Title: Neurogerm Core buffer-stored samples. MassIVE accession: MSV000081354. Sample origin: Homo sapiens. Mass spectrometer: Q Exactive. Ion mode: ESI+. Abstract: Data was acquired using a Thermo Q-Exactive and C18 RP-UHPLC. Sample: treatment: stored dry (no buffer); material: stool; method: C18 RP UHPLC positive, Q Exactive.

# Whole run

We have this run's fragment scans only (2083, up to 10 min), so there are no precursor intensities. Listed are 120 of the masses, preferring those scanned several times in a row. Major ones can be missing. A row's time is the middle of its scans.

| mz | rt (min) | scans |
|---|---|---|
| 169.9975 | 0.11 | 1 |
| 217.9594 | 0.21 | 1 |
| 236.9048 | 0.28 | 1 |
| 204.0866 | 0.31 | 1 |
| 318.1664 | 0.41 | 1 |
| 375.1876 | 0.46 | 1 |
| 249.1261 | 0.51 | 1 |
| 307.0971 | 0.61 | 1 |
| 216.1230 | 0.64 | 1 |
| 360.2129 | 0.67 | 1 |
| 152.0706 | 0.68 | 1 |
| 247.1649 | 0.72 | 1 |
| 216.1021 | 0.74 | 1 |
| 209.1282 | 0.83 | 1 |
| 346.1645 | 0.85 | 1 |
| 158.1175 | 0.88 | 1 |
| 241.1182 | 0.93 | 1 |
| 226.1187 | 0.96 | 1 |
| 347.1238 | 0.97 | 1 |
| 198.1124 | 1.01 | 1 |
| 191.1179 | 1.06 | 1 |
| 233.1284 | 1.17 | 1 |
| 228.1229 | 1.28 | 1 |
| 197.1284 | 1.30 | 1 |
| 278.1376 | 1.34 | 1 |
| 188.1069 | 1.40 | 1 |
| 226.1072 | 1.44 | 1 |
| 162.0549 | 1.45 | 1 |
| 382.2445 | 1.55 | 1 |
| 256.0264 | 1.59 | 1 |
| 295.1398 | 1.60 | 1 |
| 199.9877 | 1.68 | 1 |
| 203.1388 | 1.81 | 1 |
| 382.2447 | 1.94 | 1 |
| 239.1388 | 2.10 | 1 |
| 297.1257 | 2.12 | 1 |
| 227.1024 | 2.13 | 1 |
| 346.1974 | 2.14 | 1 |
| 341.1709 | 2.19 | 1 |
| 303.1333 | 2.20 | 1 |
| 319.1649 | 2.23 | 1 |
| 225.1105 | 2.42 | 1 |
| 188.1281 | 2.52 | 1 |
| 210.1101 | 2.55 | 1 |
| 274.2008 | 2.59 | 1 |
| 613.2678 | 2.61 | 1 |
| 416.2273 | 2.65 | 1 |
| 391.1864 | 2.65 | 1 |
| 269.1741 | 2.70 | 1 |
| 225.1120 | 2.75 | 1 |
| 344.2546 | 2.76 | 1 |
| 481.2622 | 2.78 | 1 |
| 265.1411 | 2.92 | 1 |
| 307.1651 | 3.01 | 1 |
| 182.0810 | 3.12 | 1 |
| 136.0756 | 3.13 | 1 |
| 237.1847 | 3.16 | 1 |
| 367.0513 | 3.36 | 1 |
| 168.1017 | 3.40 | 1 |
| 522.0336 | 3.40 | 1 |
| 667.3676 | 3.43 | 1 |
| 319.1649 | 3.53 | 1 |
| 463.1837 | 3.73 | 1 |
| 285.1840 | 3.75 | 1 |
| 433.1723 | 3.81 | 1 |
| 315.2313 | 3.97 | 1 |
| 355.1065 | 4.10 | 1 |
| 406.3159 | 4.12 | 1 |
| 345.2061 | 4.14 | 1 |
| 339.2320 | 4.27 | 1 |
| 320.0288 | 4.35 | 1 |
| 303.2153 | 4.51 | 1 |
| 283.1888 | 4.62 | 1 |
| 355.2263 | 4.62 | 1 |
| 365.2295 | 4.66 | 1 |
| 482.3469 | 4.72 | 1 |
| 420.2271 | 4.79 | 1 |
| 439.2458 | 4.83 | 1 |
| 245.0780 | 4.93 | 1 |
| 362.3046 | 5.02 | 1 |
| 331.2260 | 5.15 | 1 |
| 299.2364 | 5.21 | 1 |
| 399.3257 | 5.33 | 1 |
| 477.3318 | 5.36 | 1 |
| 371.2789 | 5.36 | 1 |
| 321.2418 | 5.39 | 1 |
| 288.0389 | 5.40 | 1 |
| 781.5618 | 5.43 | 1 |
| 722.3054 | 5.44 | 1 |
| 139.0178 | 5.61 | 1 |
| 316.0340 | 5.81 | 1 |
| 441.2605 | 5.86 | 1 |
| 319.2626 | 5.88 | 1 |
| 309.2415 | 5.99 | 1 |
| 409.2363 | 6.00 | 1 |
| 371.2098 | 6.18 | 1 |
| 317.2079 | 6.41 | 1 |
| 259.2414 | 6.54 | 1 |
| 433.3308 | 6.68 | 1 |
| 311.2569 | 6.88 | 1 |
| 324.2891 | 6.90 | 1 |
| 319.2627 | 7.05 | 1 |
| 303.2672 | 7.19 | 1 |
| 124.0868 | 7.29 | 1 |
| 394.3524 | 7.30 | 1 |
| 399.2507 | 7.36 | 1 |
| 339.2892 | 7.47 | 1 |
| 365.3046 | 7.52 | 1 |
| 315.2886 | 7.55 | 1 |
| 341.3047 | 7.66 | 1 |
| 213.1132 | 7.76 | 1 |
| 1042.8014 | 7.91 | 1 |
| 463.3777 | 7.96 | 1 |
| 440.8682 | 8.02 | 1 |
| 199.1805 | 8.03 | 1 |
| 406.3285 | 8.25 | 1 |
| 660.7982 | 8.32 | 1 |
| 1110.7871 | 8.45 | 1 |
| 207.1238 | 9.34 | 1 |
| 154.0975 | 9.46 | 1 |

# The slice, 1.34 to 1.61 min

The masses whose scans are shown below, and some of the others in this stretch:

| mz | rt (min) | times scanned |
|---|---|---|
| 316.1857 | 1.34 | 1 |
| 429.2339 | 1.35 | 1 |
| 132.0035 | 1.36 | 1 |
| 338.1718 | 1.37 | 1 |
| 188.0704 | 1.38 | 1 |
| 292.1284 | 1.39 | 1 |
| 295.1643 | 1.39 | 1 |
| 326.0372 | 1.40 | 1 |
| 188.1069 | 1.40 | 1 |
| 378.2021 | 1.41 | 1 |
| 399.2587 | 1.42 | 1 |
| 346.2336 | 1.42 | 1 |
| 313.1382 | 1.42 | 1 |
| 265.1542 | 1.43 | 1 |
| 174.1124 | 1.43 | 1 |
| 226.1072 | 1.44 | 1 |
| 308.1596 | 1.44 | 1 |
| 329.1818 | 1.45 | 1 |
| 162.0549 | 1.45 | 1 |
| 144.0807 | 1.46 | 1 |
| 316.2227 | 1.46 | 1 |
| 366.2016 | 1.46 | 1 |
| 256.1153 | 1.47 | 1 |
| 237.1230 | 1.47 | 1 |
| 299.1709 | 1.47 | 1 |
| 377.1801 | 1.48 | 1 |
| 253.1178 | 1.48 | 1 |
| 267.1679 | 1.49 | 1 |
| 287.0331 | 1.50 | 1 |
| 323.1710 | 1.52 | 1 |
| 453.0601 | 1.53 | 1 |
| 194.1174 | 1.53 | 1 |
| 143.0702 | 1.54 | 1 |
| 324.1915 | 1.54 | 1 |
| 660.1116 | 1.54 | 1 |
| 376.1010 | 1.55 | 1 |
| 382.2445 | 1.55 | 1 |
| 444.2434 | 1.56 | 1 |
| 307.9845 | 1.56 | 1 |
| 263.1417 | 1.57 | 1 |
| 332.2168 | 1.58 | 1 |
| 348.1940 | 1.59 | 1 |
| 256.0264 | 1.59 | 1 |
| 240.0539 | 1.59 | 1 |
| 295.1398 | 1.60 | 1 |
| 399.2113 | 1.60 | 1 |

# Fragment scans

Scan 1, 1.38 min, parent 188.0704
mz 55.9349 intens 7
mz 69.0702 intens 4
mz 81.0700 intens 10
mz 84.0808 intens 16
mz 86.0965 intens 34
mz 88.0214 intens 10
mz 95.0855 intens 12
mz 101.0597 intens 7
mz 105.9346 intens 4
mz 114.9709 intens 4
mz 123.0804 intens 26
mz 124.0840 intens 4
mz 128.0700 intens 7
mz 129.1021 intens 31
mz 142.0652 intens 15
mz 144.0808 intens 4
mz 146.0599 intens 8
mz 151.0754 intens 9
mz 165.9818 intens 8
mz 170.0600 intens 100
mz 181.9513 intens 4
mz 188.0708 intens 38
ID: The ion is C11H10NO2+.

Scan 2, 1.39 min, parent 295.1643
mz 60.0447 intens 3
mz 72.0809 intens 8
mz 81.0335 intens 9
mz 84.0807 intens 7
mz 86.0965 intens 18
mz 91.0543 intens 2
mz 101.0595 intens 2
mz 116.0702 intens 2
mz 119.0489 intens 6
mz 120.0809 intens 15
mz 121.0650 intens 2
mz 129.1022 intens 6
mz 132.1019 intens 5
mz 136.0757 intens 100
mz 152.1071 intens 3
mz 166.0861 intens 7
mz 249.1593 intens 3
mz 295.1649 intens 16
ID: Tentative: H-Tyr-Leu-OH (C15H22N2O4, [M+H]+), CC(C)CC(NC(=O)C(N)Cc1ccc(O)cc1)C(=O)O, or a close isomer.
Assigned peaks: 295.1649 = C15H23N2O4+ precursor; 249.1593 = C14H21N2O2+ loss of CH2O2; 166.0861 = C9H12NO2+; 136.0757 = C8H10NO+; 132.1019 = C6H14NO2+; 129.1022 = C6H13N2O+; 121.0650 = C8H9O+; 120.0809 = C8H10N+; 119.0489 = C8H7O+; 91.0543 = C7H7+; 86.0965 = C5H12N+; 84.0807 = C5H10N+; 72.0809 = C4H10N+

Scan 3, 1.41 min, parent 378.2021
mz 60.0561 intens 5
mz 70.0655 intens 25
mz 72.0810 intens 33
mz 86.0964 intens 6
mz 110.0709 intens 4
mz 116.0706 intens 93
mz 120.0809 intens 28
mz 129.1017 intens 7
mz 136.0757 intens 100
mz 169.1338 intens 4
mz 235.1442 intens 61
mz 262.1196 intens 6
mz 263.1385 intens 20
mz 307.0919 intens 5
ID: C19H28N3O5+; most likely C19H27N3O5 as [M+H]+. No structure assigned. Estimated probability 0.99.
Assigned peaks: 263.1385 = C14H19N2O3+; 235.1442 = C13H19N2O2+; 136.0757 = C8H10NO+; 129.1017 = C6H13N2O+; 120.0809 = C8H10N+; 116.0706 = C5H10NO2+; 110.0709 = C5H8N3+; 86.0964 = C5H12N+; 72.0810 = C4H10N+; 70.0655 = C4H8N+
Candidates for C19H27N3O5 [M+H]+, with the chance of each: Val-Tyr-Pro, CC(C)C(N)C(=O)NC(Cc1ccc(O)cc1)C(=O)N1CCCC1C(=O)O (0.27); Tyr-Val-Pro, CC(C)C(NC(=O)C(N)Cc1ccc(O)cc1)C(=O)N1CCCC1C(=O)O (0.20); other (0.53)

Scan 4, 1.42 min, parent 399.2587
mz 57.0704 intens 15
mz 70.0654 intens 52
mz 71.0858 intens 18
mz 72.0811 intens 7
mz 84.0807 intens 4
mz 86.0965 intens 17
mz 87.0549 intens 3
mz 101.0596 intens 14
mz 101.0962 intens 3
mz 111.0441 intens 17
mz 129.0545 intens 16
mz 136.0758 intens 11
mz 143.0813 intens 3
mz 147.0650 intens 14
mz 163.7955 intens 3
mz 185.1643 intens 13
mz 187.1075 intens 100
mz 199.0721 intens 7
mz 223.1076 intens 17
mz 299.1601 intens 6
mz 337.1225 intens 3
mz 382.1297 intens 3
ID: C19H35N4O5+; most likely C19H34N4O5 as [M+H]+. No structure assigned. Estimated probability 0.91. Class: Polypeptides.
Assigned peaks: 299.1601 = C14H23N2O5+; 223.1076 = C11H15N2O3+; 199.0721 = C8H11N2O4+; 187.1075 = C8H15N2O3+; 185.1643 = C10H21N2O+; 147.0650 = C6H11O4+; 136.0758 = C8H10NO+; 129.0545 = C6H9O3+; 111.0441 = C6H7O2+; 101.0596 = C5H9O2+; 86.0965 = C5H12N+; 84.0807 = C5H10N+; 72.0811 = C4H10N+; 71.0858 = C5H11+; 70.0654 = C4H8N+; 57.0704 = C4H9+
Candidates for C19H34N4O5 [M+H]+, with the chance of each: CC(C)CC(N)C(=O)NC(C(=O)N1CCCC1C(=O)NC(C)C(=O)O)C(C)C (in silico) (0.06); CCC(C)C(N)C(=O)NC(C(=O)N1CCCC1C(=O)NC(C)C(=O)O)C(C)C (in silico) (0.04); CCC(C)C(NC(=O)C(N)C(C)C)C(=O)N1CCCC1C(=O)NC(C)C(=O)O (in silico) (0.04); other (0.86)

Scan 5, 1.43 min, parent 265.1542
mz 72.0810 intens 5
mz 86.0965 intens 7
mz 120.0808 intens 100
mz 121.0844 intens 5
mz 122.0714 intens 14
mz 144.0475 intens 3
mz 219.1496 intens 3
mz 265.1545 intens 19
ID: Neutral formula C14H20N2O3 ([M+H]+); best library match Phenylalanylvaline, SMILES CC(C)C(NC(=O)C(N)Cc1ccccc1)C(=O)O.
Assigned peaks: 265.1545 = C14H21N2O3+ precursor; 219.1496 = C13H19N2O+ loss of CH2O2; 120.0808 = C8H10N+ phenylalanine immonium; 86.0965 = C5H12N+; 72.0810 = C4H10N+ valine immonium

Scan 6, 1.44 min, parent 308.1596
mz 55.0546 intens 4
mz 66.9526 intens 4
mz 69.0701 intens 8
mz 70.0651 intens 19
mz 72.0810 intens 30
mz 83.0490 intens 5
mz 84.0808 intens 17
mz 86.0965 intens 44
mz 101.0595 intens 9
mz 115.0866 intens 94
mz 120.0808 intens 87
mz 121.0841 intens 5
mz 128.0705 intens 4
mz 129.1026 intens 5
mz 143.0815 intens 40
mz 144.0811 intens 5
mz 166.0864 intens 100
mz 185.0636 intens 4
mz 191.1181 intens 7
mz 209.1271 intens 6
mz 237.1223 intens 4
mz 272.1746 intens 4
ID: C15H22N3O4+; most likely C15H21N3O4 as [M+H]+. No structure assigned. Estimated probability 0.99.
Assigned peaks: 237.1223 = C12H17N2O3+ loss of C3H5NO; 191.1181 = C11H15N2O+; 166.0864 = C9H12NO2+; 144.0811 = C10H10N+; 143.0815 = C6H11N2O2+; 129.1026 = C6H13N2O+; 128.0705 = C6H10NO2+; 120.0808 = C8H10N+; 115.0866 = C5H11N2O+; 101.0595 = C5H9O2+; 86.0965 = C5H12N+; 84.0808 = C5H10N+; 83.0490 = C5H7O+; 72.0810 = C4H10N+; 70.0651 = C4H8N+; 69.0701 = C5H9+

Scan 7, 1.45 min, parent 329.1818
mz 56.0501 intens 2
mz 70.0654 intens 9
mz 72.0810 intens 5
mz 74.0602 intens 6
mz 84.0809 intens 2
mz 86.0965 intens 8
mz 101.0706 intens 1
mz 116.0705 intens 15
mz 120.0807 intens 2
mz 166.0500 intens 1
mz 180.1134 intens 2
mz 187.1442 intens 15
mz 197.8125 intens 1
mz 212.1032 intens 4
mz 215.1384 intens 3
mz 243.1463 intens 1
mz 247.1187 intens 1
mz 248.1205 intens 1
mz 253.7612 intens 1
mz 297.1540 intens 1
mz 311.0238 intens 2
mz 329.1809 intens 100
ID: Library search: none. Ranked ion formulas (unconfirmed): C14H25N4O5+, score 0.41. By mass alone: 120.0807 C8H10N+, 116.0705 C5H10NO2+, 101.0706 C4H9N2O+, 86.0965 C5H12N+, 84.0809 C5H10N+, 74.0602 C3H8NO+, 72.0810 C4H10N+, 70.0654 C4H8N+, 56.0501 C3H6N+.

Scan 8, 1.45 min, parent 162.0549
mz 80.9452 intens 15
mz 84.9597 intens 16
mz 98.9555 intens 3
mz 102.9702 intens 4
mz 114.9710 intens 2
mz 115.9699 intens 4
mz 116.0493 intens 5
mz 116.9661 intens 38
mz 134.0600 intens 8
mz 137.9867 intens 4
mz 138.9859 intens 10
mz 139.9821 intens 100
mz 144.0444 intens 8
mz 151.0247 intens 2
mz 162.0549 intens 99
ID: The ion is C9H8NO2+. May be an in-source fragment. Some main peaks are unassigned, so the spectrum may be mixed.

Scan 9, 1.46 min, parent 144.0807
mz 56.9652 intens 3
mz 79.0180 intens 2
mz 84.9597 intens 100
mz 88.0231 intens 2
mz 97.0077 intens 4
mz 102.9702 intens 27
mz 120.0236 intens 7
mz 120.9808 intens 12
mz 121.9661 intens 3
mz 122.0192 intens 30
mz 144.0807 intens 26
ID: Tentative composition C10H10N+. Some main peaks are unassigned, so the spectrum may be mixed.

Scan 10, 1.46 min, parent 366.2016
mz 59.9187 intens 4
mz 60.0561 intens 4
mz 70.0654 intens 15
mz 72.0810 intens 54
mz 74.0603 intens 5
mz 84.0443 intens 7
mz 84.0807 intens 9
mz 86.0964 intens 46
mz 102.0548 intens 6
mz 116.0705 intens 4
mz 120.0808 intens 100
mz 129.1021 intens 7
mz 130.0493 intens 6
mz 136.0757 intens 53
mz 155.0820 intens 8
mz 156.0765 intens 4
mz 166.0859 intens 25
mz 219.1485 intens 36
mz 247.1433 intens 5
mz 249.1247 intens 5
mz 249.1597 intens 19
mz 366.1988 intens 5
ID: Tentatively Tyr-Leu-Ala, CC(C)CC(NC(=O)C(N)Cc1ccc(O)cc1)C(=O)NC(C)C(=O)O or a related isomer (C18H27N3O5, [M+H]+). This scan alone may not settle the call. Estimated probability 0.51.
Assigned peaks: 366.1988 = C18H28N3O5+ precursor; 249.1597 = C14H21N2O2+; 247.1433 = C14H19N2O2+; 219.1485 = C13H19N2O+; 166.0859 = C9H12NO2+; 156.0765 = C6H10N3O2+; 155.0820 = C7H11N2O2+; 136.0757 = C8H10NO+; 130.0493 = C5H8NO3+; 129.1021 = C6H13N2O+; 120.0808 = C8H10N+; 116.0705 = C5H10NO2+; 102.0548 = C4H8NO2+; 86.0964 = C5H12N+; 84.0807 = C5H10N+; 84.0443 = C4H6NO+; 74.0603 = C3H8NO+; 72.0810 = C4H10N+; 70.0654 = C4H8N+
Candidates for C18H27N3O5 [M+H]+, with the chance of each: Tyr-Leu-Ala, CC(C)CC(NC(=O)C(N)Cc1ccc(O)cc1)C(=O)NC(C)C(=O)O (0.07); Tyr-Ile-Ala, CCC(C)C(NC(=O)C(N)Cc1ccc(O)cc1)C(=O)NC(C)C(=O)O (0.03); other (0.90)

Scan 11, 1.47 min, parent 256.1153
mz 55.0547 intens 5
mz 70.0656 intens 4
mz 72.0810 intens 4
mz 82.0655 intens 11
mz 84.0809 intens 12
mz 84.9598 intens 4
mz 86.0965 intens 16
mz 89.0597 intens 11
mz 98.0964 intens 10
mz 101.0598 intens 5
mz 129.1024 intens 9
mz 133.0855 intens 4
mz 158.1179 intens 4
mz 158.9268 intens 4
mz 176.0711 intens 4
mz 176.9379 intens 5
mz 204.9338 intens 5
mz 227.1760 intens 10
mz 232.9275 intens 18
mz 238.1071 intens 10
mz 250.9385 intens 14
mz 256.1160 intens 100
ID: Tentative composition C10H19NNaO5+. This spectrum alone may not be enough to confirm it. Estimated probability 0.73.
Assigned peaks: 256.1160 = C10H19NNaO5+ precursor; 158.1179 = C8H16NO2+ loss of C2H3NaO3; 133.0855 = C6H13O3+; 101.0598 = C5H9O2+; 98.0964 = C6H12N+; 89.0597 = C4H9O2+; 86.0965 = C5H12N+; 84.0809 = C5H10N+; 82.0655 = C5H8N+; 72.0810 = C4H10N+; 70.0656 = C4H8N+; 55.0547 = C4H7+
Candidates for C10H19NO5 [M+Na]+, with the chance of each: Hopantenic acid, CC(C)(CO)C(O)C(=O)NCCCC(=O)O (0.18); CC(CNC(=O)C(O)C(C)(C)CO)C(=O)O (0.05); other (0.77)

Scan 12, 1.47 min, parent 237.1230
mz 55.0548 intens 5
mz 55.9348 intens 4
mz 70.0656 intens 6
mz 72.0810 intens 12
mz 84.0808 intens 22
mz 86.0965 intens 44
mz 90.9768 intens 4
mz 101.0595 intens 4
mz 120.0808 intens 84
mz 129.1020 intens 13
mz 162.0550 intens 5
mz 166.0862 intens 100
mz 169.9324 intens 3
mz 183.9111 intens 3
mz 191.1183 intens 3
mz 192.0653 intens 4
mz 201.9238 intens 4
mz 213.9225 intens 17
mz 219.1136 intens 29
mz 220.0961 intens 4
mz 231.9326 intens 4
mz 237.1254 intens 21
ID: C12H17N2O3+; most likely C12H16N2O3 as [M+H]+. No structure assigned. Estimated probability 0.95. Class: Carboxylic acids and derivatives.
Assigned peaks: 237.1254 = C12H17N2O3+ precursor; 219.1136 = C12H15N2O2+ loss of H2O; 192.0653 = C10H10NO3+ loss of C2H7N; 166.0862 = C9H12NO2+ loss of C3H5NO; 162.0550 = C9H8NO2+ loss of C3H9NO; 129.1020 = C6H13N2O+; 120.0808 = C8H10N+; 101.0595 = C5H9O2+; 86.0965 = C5H12N+; 84.0808 = C5H10N+; 72.0810 = C4H10N+; 70.0656 = C4H8N+; 55.0548 = C4H7+
Candidates for C12H16N2O3 [M+H]+, with the chance of each: Ala-phe, CC(N)C(=O)NC(Cc1ccccc1)C(=O)O (0.26); beta-Ala-Phe, NCCC(=O)NC(Cc1ccccc1)C(=O)O (0.05); 2-[[2-(methylamino)acetyl]amino]-3-phenylpropanoic acid, CNCC(=O)NC(Cc1ccccc1)C(=O)O (in silico) (0.03); other (0.66)

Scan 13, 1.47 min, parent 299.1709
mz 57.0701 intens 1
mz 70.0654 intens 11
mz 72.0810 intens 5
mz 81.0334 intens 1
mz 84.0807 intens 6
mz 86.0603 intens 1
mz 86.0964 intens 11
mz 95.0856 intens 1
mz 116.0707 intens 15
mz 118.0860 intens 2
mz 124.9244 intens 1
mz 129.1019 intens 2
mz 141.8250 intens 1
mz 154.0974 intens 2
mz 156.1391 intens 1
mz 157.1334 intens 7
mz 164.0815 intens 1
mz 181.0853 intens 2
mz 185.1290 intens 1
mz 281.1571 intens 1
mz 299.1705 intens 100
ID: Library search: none. Ranked ion formulas (unconfirmed): C13H23N4O4+, score 0.87. Top candidate: [M+H]+ of C13H22N4O4. Under C13H23N4O4+: assigned ions: 185.1290 C9H17N2O2+, 181.0853 C10H13O3+, 164.0815 C8H10N3O+, 157.1334 C8H17N2O+, 156.1391 C9H18NO+, 154.0974 C7H12N3O+, 129.1019 C6H13N2O+, 118.0860 C5H12NO2+, 116.0707 C5H10NO2+, 95.0856 C7H11+, 86.0964 C5H12N+, 86.0603 C4H8NO+, 84.0807 C5H10N+, 81.0334 C5H5O+, 72.0810 C4H10N+, 70.0654 C4H8N+, 57.0701 C4H9+.

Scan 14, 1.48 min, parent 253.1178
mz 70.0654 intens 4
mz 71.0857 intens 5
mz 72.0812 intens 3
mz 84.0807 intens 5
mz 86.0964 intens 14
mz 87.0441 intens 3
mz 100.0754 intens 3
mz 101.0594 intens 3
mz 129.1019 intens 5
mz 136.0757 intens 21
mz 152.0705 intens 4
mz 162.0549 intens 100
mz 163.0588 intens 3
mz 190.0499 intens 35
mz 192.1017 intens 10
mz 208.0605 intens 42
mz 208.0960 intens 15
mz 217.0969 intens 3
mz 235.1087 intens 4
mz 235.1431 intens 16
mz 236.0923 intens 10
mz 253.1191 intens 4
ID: The ion is C12H17N2O4+. Estimated probability 0.99.
Assigned peaks: 253.1191 = C12H17N2O4+ precursor; 236.0923 = C12H14NO4+ loss of NH3; 235.1087 = C12H15N2O3+ loss of H2O; 208.0960 = C11H14NO3+ loss of CH3NO; 208.0605 = C10H10NO4+ loss of C2H7N; 192.1017 = C11H14NO2+ loss of CH3NO2; 190.0499 = C10H8NO3+; 162.0549 = C9H8NO2+ loss of C3H9NO2; 152.0705 = C8H10NO2+; 136.0757 = C8H10NO+; 129.1019 = C6H13N2O+; 86.0964 = C5H12N+; 84.0807 = C5H10N+; 71.0857 = C5H11+

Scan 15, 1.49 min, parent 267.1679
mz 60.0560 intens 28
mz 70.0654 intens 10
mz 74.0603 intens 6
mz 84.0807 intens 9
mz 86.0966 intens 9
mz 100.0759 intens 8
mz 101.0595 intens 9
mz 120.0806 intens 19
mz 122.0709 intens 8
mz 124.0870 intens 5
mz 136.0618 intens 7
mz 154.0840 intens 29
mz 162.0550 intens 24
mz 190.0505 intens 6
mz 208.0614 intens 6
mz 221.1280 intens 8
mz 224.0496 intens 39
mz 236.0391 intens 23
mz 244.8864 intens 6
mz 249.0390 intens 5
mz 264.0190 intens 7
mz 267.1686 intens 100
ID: The ion is C12H24N2NaO3+. This scan alone may not settle the call. Estimated probability 0.96.
Assigned peaks: 267.1686 = C12H24N2NaO3+ precursor; 154.0840 = C6H13NNaO2+; 120.0806 = C8H10N+; 101.0595 = C5H9O2+; 100.0759 = C5H10NO+; 86.0966 = C5H12N+; 84.0807 = C5H10N+; 74.0603 = C3H8NO+; 70.0654 = C4H8N+

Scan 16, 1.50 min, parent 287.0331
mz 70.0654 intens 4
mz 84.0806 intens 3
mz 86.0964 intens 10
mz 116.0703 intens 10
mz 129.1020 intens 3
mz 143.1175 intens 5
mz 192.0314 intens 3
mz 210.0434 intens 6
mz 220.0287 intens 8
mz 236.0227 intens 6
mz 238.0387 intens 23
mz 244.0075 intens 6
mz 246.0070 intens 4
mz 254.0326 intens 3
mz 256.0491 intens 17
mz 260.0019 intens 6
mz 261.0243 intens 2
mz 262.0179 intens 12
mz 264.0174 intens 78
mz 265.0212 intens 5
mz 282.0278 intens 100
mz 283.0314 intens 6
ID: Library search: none. Formula: undetermined. By mass alone: 86.0964 C5H12N+.

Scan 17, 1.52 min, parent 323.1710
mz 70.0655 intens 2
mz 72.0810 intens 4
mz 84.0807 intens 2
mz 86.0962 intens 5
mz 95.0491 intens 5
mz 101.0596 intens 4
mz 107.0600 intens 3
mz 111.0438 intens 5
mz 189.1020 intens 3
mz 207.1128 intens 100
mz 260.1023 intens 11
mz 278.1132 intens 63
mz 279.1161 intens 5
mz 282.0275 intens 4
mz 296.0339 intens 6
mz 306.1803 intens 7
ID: Tentative composition C15H23N4O4+. This spectrum alone may not be enough to confirm it. Estimated probability 0.71.
Assigned peaks: 278.1132 = C13H16N3O4+ loss of C2H7N; 260.1023 = C13H14N3O3+; 207.1128 = C11H15N2O2+; 111.0438 = C6H7O2+; 95.0491 = C6H7O+; 86.0962 = C5H12N+; 72.0810 = C4H10N+

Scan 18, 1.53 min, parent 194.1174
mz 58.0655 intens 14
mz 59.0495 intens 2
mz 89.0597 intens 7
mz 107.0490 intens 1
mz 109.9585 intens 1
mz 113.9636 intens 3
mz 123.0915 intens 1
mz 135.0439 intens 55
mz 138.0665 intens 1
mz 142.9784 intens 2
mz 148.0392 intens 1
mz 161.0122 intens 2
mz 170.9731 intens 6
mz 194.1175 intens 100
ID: [M]+ of C11H16NO2; best candidate, uncertain: (4-carboxyphenyl)methyl-trimethylazanium, C[N+](C)(C)Cc1ccc(C(=O)O)cc1. Estimated probability 0.54.
Assigned peaks: 194.1175 = C11H16NO2+ precursor; 135.0439 = C8H7O2+ loss of C3H9N; 59.0495 = C3H7O+; 58.0655 = C3H8N+
Candidates for C11H16NO2 [M]+, with the chance of each: (4-carboxyphenyl)methyl-trimethylazanium, C[N+](C)(C)Cc1ccc(C(=O)O)cc1 (0.54); (3-carboxyphenyl)methyl-trimethylazanium, C[N+](C)(C)Cc1cccc(C(=O)O)c1 (0.06); other (0.40)

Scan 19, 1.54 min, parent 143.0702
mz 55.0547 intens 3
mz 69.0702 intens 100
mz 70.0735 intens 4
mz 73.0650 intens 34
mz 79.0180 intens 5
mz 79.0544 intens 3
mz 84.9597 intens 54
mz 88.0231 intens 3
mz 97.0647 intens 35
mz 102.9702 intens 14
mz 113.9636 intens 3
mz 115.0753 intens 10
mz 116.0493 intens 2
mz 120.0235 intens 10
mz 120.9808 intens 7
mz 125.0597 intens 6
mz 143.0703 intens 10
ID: The ion is C7H11O3+. Estimated probability 1.00.
Assigned peaks: 143.0703 = C7H11O3+ precursor; 125.0597 = C7H9O2+ loss of H2O; 115.0753 = C6H11O2+ loss of CO; 97.0647 = C6H9O+ loss of CH2O2; 79.0180 = C5H3O+; 73.0650 = C4H9O+ loss of C3H2O2; 69.0702 = C5H9+ loss of C2H2O3
Candidates for C7H12O4 [M+H-H2O]+, with the chance of each: pimelic acid, O=C(O)CCCCCC(=O)O (0.34); other (0.66)

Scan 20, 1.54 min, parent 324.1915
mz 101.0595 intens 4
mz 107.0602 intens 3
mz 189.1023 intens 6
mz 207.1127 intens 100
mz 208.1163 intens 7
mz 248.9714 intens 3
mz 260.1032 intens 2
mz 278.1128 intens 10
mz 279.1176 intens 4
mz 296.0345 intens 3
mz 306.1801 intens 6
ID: Tentative composition C16H26N3O4+. Estimated probability 0.79.
Assigned peaks: 306.1801 = C16H24N3O3+ loss of H2O; 207.1127 = C11H15N2O2+; 189.1023 = C11H13N2O+

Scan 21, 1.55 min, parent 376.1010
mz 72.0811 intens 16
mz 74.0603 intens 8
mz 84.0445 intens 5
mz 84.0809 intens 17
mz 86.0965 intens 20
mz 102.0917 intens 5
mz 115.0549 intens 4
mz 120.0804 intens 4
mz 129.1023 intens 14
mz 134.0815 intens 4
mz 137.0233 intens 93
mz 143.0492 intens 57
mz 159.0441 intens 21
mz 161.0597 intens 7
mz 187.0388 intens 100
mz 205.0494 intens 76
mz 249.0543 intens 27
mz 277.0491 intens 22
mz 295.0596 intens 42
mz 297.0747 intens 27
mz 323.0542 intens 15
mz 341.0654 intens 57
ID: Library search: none. Ranked ion formulas (unconfirmed): C12H19N5O7P+, score 0.50; C19H19FNO4S+, score 0.29; C18H18NO8+, score 0.20. Mass differences fit H2O + NH3 to 341.0654. By mass alone: 129.1023 C6H13N2O+, 86.0965 C5H12N+, 84.0809 C5H10N+, 74.0603 C3H8NO+, 72.0811 C4H10N+.

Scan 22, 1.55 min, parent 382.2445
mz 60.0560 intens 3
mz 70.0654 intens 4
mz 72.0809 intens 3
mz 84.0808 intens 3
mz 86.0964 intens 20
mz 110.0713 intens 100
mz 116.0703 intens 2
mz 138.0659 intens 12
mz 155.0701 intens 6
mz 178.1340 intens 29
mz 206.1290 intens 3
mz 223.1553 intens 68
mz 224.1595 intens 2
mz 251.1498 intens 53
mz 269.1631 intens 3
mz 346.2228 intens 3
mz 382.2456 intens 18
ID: C18H32N5O4+; most likely C18H31N5O4 as [M+H]+. No structure assigned. Estimated probability 1.00.
Assigned peaks: 382.2456 = C18H32N5O4+ precursor; 251.1498 = C12H19N4O2+; 223.1553 = C11H19N4O+; 178.1340 = C10H16N3+; 155.0701 = C8H11O3+; 138.0659 = C6H8N3O+; 110.0713 = C5H8N3+; 86.0964 = C5H12N+
Candidates for C18H31N5O4 [M+H]+, with the chance of each: CC(C)CC(NC(=O)C(CC(C)C)NC(=O)C(N)Cc1cnc[nH]1)C(=O)O (0.16); CCC(C)C(NC(=O)C(CC(C)C)NC(=O)C(N)Cc1cnc[nH]1)C(=O)O (0.08); CCC(C)C(NC(=O)C(NC(=O)C(N)Cc1cnc[nH]1)C(C)CC)C(=O)O (0.08); CCC(C)C(NC(=O)C(N)Cc1cnc[nH]1)C(=O)NC(CC(C)C)C(=O)O (0.06); other (0.62)

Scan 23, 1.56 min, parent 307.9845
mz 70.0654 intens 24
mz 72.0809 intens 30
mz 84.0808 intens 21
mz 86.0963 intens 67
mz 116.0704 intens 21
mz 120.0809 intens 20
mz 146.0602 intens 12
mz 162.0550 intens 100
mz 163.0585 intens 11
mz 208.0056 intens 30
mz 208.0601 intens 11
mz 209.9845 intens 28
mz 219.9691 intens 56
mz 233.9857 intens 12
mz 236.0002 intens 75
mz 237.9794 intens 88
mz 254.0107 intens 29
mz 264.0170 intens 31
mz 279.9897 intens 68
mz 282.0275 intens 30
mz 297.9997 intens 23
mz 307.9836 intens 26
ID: Probably not a sample metabolite as such: iron adduct ion, FeC11H10NO6+. Estimated probability 0.86.

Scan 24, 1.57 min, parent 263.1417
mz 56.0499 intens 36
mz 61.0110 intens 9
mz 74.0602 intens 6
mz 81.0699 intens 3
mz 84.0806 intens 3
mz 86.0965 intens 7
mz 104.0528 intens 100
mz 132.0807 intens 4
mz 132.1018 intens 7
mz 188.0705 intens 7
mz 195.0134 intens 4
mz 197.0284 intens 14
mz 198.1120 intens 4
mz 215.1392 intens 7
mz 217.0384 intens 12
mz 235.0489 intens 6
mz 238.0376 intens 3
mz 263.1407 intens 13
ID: C11H23N2O3S+; most likely C11H22N2O3S as [M+H]+. No structure assigned. Estimated probability 0.96. Class: Carboxylic acids and derivatives.
Assigned peaks: 263.1407 = C11H23N2O3S+ precursor; 215.1392 = C10H19N2O3+ loss of CH4S; 132.1018 = C6H14NO2+; 104.0528 = C4H10NS+; 86.0965 = C5H12N+; 74.0602 = C3H8NO+; 61.0110 = C2H5S+; 56.0499 = C3H6N+

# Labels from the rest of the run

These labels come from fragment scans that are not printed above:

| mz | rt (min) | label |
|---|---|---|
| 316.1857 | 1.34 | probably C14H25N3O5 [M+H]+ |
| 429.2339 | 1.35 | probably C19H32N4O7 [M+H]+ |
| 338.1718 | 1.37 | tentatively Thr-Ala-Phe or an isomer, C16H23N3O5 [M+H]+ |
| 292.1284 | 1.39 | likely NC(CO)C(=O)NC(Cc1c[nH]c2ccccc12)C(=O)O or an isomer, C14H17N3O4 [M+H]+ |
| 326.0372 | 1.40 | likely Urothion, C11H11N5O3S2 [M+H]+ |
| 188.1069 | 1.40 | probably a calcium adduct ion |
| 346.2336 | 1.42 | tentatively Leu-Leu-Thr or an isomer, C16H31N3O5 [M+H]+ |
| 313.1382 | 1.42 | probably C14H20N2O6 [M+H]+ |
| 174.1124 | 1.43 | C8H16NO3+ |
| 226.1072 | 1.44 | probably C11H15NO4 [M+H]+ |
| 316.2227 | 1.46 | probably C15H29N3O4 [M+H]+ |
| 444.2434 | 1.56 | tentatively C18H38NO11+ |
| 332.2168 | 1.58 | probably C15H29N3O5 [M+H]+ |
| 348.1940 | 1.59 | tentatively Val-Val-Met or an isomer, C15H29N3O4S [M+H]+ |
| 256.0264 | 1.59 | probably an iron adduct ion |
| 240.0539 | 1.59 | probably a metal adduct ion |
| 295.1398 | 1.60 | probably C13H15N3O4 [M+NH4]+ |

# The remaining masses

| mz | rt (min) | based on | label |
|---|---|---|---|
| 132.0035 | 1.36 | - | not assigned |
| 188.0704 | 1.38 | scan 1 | probably C11H10NO2+ |
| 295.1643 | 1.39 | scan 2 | tentatively H-Tyr-Leu-OH or an isomer, C15H22N2O4 [M+H]+ |
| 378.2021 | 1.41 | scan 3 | probably C19H27N3O5 [M+H]+ |
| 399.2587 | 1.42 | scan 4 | probably C19H34N4O5 [M+H]+ |
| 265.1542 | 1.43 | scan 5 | putatively Phenylalanylvaline, C14H20N2O3 [M+H]+ |
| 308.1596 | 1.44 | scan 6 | probably C15H21N3O4 [M+H]+ |
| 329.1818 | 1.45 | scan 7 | not assigned |
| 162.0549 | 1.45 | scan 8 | probably C9H8NO2+ (the spectrum may be mixed) |
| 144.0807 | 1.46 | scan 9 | tentatively C10H10N+ (the spectrum may be mixed) |
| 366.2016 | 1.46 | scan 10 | tentatively Tyr-Leu-Ala or an isomer, C18H27N3O5 [M+H]+ |
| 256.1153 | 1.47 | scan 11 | tentatively C10H19NNaO5+ |
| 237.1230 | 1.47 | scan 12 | probably C12H16N2O3 [M+H]+ |
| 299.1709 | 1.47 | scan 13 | not assigned |
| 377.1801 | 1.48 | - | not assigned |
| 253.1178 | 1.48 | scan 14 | C12H17N2O4+ |
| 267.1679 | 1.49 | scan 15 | probably C12H24N2NaO3+ |
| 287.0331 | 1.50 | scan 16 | not assigned |
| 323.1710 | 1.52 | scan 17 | tentatively C15H23N4O4+ |
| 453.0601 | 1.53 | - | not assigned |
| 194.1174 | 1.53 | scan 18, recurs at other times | tentatively (4-carboxyphenyl)methyl-trimethylazanium, C11H16NO2 [M]+, usually a lab contaminant (perhaps background, or a peak's tail) |
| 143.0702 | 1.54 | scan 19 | C7H11O3+ |
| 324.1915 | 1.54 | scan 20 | tentatively C16H26N3O4+ |
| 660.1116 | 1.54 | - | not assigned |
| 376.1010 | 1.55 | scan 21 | not assigned |
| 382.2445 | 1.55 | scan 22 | probably C18H31N5O4 [M+H]+ |
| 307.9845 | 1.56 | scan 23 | probably an iron adduct ion |
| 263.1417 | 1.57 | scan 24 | probably C11H22N2O3S [M+H]+ |
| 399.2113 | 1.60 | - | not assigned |